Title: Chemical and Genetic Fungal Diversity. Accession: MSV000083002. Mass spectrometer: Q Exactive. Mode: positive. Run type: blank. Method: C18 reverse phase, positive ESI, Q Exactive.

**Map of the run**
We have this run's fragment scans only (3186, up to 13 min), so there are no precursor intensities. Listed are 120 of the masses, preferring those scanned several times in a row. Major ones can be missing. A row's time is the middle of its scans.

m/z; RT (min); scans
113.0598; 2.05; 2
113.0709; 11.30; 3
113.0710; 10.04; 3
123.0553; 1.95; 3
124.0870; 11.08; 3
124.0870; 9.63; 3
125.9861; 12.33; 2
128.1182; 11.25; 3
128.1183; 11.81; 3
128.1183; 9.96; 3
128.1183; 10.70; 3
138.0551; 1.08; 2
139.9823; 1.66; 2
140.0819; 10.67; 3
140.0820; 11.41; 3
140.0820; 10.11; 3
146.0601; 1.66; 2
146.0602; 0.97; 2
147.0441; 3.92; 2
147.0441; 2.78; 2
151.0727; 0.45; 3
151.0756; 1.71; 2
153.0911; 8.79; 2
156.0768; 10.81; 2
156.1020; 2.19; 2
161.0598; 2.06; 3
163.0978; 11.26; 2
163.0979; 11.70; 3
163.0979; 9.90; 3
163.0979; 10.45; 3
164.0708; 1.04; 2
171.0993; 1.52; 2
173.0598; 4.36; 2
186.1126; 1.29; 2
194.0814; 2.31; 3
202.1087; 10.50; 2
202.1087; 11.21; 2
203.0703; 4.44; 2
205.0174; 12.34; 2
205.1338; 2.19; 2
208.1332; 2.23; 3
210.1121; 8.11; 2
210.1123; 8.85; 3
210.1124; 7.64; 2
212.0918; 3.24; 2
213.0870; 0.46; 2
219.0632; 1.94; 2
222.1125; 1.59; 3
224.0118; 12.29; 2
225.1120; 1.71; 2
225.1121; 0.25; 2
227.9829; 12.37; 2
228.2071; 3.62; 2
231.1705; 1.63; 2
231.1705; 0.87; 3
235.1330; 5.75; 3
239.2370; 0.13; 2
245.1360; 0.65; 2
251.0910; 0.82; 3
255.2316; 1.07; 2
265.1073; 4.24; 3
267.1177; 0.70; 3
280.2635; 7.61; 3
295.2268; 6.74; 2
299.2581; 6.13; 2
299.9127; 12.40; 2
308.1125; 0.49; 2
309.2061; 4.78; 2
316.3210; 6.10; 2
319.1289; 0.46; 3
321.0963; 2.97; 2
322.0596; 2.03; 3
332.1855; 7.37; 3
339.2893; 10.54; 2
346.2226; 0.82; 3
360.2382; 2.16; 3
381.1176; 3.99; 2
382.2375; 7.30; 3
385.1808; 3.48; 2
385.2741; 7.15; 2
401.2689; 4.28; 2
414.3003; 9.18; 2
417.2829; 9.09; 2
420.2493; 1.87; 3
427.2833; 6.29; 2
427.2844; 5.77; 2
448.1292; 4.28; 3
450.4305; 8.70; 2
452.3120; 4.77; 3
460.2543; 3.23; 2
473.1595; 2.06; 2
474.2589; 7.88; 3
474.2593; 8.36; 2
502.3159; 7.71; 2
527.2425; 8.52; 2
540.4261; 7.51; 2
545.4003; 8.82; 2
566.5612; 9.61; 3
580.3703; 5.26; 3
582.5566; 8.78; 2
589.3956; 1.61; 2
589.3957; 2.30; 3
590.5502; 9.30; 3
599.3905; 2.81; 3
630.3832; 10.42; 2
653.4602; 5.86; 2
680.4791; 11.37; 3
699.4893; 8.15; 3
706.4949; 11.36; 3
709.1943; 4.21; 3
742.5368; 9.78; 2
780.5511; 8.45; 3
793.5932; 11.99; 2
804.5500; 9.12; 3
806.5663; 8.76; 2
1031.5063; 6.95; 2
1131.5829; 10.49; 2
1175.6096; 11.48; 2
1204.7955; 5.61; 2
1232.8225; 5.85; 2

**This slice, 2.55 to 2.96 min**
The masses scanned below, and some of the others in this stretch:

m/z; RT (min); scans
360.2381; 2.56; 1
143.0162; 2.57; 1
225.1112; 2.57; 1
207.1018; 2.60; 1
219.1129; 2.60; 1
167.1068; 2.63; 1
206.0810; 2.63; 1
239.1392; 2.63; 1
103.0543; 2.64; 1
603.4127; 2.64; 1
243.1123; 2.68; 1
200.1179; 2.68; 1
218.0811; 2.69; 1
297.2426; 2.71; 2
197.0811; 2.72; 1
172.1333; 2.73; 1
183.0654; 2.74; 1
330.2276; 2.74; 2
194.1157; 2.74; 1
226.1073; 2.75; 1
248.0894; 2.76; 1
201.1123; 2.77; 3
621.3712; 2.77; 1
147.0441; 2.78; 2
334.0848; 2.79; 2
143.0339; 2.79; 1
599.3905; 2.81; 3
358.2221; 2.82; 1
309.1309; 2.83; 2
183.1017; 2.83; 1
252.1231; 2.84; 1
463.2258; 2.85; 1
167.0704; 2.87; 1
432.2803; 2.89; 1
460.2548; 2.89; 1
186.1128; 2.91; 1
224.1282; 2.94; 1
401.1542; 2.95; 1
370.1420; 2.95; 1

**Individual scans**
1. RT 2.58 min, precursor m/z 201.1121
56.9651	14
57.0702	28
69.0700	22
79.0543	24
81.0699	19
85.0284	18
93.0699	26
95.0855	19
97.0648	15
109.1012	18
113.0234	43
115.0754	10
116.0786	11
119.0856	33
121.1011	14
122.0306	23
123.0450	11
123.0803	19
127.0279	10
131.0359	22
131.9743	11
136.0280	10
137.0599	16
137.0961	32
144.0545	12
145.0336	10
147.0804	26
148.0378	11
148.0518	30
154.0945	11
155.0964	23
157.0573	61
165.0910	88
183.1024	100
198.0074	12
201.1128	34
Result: Neutral losses: H2O to 183.1024, 2 H2O to 165.0910, 3 H2O to 147.0804, CH2O2 + H2O to 137.0961. Assigned product ions: 183.1024 C10H15O3+, 165.0910 C10H13O2+, 119.0856 C9H11+, 113.0234 C5H5O3+. Ion C10H17O4+, likely [M+H]+ of C10H16O4; structure open.

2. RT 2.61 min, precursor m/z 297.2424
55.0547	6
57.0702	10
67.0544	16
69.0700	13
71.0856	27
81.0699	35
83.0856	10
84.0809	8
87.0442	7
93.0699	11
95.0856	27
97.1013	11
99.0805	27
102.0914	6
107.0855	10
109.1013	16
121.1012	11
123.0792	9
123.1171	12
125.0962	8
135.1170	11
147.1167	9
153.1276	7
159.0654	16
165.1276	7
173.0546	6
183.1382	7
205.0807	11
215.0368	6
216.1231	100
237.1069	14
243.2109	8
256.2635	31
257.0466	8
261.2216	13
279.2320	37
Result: Neutral losses: H2O to 279.2320, 2 H2O to 261.2216. Fragment formulas: 279.2320 C18H31O2+, 99.0805 C6H11O+, 95.0856 C7H11+, 81.0699 C6H9+. Composition C18H33O3+; not identified further.

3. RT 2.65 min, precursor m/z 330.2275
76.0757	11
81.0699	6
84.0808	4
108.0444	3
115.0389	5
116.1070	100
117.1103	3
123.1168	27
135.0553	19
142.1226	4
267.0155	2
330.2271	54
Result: Peaks explained: 123.1168 C9H15+, 116.1070 C6H14NO+, 76.0757 C3H10NO+. Ion C17H32NO5+, likely [M+H]+ of C17H31NO5; structure open. Class: Fatty Acyls.
Candidates for C17H31NO5 [M+H]+, with the chance of each: COCCN1C(C)(C)CC(OC(=O)CCCC(=O)O)CC1(C)C (in silico), p=9%; COCCN1C(C)(C)CC(OC(=O)CCC(=O)OC)CC1(C)C (in silico), p=6%; something else, p=85%

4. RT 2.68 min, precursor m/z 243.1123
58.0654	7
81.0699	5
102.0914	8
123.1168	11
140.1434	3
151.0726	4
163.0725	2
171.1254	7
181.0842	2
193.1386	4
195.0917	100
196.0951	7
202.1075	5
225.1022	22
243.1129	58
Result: Assigned product ions: 225.1022 C14H13N2O+, 195.0917 C13H11N2+, 81.0699 C6H9+, 58.0654 C3H8N+. Ion C14H15N2O2+, likely [M+H]+ of C14H14N2O2; structure open.
Candidates for C14H14N2O2 [M+H]+, with the chance of each: Fusarindole C, OCCC(O)c1nccc2c1[nH]c1ccccc12, p=49%; something else, p=51%

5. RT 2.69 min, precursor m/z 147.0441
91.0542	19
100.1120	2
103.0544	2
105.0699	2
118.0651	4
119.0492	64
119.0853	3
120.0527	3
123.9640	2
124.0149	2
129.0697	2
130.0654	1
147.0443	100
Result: Fragments: 119.0492 C8H7O+, 91.0542 C7H7+. Composition C9H7O2+; not identified further.

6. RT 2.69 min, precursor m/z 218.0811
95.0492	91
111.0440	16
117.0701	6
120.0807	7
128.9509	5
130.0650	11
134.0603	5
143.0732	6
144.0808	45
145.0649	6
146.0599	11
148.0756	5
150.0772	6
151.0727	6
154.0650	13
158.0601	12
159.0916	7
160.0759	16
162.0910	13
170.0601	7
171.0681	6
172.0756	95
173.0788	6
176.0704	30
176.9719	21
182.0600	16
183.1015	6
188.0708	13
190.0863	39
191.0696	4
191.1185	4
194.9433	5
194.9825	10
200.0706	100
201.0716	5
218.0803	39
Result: Assigned ions: 200.0706 C12H10NO2+, 172.0756 C11H10NO+, 95.0492 C6H7O+. Composition C12H12NO3+; not identified further.

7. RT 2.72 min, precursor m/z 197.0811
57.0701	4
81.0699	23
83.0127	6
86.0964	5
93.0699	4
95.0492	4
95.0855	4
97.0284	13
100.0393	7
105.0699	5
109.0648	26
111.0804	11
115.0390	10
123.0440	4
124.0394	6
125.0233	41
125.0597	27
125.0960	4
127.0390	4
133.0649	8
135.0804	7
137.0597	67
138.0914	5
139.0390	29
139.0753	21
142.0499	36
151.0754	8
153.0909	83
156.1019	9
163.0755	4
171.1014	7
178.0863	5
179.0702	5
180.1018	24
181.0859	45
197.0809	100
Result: Fragments: 153.0909 C9H13O2+, 137.0597 C8H9O2+, 125.0233 C6H5O3+. Composition C10H13O4+; not identified further.

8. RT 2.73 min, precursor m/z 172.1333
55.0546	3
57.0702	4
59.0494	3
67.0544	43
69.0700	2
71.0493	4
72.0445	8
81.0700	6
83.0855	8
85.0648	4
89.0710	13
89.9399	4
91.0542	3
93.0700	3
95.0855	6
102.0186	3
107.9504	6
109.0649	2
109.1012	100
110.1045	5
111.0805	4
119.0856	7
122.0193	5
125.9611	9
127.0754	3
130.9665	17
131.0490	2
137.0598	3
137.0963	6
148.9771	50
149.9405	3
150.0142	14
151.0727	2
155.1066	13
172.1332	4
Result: Fragment formulas: 155.1066 C9H15O2+, 109.1012 C8H13+, 67.0544 C5H7+. Ion C9H18NO2+, likely [M+NH4]+ of C9H14O2; structure open.

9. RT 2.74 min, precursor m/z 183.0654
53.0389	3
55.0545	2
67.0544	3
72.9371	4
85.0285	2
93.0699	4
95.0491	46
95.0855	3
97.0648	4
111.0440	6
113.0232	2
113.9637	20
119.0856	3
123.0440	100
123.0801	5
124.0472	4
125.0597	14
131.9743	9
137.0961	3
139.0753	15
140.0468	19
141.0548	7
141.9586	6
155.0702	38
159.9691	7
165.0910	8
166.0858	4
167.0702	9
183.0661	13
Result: Peaks explained: 123.0440 C7H7O2+, 95.0491 C6H7O+. Composition C9H11O4+; not identified further.

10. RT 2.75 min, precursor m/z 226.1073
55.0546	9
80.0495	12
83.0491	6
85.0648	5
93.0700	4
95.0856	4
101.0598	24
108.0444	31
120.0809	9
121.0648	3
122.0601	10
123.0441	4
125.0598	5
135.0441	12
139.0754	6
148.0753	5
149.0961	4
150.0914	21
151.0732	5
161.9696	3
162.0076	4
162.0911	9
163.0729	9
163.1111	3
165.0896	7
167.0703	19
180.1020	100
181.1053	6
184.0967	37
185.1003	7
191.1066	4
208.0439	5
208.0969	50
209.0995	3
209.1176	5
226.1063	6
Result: Assigned ions: 208.0969 C11H14NO3+, 184.0967 C9H14NO3+, 180.1020 C10H14NO2+, 108.0444 C6H6NO+. Ion C11H16NO4+, likely [M+H]+ of C11H15NO4; structure open.
Candidates for C11H15NO4 [M+H]+, with the chance of each: 5-[2-formyl-5-(hydroxymethyl)pyrrol-1-yl]pentanoic acid, O=Cc1ccc(CO)n1CCCCC(=O)O (in silico), p=11%; something else, p=89%

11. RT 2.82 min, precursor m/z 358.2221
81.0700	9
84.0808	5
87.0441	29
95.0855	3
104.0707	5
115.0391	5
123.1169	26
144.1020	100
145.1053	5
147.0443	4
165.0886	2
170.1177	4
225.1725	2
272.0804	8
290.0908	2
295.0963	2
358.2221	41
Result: Composition C18H32NO6+; not identified further.

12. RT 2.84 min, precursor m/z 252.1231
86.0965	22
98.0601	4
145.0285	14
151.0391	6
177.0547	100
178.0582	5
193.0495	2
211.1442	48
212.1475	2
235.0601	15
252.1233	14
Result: Assigned ions: 177.0547 C10H9O3+, 86.0965 C5H12N+. Ion C13H18NO4+, likely [M+H]+ of C13H17NO4; structure open. Class: Cinnamic acids and derivatives.
Candidates for C13H17NO4 [M+H]+, with the chance of each: COc1cc(C=CC(=O)NCCCO)ccc1O (in silico), p=19%; something else, p=81%

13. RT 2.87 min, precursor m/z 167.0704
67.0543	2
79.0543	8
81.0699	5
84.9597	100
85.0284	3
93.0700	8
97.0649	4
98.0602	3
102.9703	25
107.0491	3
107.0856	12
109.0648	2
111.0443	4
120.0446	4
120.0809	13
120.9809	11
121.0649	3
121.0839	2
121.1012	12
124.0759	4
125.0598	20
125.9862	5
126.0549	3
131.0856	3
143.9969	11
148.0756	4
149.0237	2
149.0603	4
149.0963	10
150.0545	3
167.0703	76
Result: Neutral losses: C2H2O to 125.0598. By mass alone: 125.0598 C7H9O2+, 107.0856 C8H11+, 93.0700 C7H9+, 79.0543 C6H7+. No formula scored well. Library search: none.

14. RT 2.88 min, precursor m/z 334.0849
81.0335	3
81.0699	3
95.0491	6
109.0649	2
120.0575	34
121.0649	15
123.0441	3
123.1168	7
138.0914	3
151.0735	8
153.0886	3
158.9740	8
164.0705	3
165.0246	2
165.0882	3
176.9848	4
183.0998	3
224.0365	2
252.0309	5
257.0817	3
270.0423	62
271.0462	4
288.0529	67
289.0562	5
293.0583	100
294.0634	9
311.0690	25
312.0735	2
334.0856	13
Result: By mass alone: 123.1168 C9H15+, 121.0649 C8H9O+, 95.0491 C6H7O+. No formula scored well. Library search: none.

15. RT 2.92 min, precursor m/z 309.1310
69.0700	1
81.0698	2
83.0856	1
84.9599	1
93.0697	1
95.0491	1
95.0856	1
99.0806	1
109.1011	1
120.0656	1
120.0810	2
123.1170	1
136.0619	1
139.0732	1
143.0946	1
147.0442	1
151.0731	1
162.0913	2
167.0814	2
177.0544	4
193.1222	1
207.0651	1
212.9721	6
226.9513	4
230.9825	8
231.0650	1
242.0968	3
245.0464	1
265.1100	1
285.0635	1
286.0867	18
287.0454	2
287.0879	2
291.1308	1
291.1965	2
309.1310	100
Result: By mass alone: 167.0814 C8H11N2O2+, 136.0619 C5H6N5+, 120.0810 C8H10N+, 95.0856 C7H11+, 81.0698 C6H9+. No formula scored well. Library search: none.

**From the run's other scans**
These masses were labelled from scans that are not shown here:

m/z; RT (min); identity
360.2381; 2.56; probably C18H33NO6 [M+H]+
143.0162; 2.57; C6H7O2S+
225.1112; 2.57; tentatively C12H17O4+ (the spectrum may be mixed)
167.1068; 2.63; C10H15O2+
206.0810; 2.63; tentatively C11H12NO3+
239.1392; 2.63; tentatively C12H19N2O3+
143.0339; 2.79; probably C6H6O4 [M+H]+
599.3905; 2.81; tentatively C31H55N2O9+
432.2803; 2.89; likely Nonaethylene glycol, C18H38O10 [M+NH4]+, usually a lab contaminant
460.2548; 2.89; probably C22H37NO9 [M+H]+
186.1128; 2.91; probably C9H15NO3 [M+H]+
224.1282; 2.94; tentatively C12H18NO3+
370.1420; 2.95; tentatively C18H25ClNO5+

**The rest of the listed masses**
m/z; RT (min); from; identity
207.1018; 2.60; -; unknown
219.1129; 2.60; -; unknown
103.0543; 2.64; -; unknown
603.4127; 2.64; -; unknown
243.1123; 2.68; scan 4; probably C14H14N2O2 [M+H]+
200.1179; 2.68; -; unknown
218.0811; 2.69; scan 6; C12H12NO3+
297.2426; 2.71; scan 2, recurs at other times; C18H33O3+ (perhaps background, or a peak's tail)
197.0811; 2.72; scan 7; C10H13O4+
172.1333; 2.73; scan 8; probably C9H14O2 [M+NH4]+
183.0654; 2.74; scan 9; C9H11O4+
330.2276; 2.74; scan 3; probably C17H31NO5 [M+H]+
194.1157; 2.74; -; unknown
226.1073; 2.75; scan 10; probably C11H15NO4 [M+H]+
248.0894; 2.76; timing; probably [M+Na]+ of the molecule that gives 226.1073 (C11H15NO4)
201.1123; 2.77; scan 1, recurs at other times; probably C10H16O4 [M+H]+ (perhaps background, or a peak's tail)
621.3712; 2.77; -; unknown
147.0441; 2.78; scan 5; C9H7O2+
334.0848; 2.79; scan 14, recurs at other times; unknown (perhaps background, or a peak's tail)
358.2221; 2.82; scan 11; C18H32NO6+
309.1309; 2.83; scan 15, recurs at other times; unknown (perhaps background, or a peak's tail)
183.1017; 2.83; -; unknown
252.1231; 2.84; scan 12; probably C13H17NO4 [M+H]+
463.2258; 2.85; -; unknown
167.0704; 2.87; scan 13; unknown
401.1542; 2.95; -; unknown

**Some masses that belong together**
- At 2.75 min, 2 masses probably come from one molecule, C11H15NO4: 226.1073 [M+H]+ and 248.0894 [M+Na]+.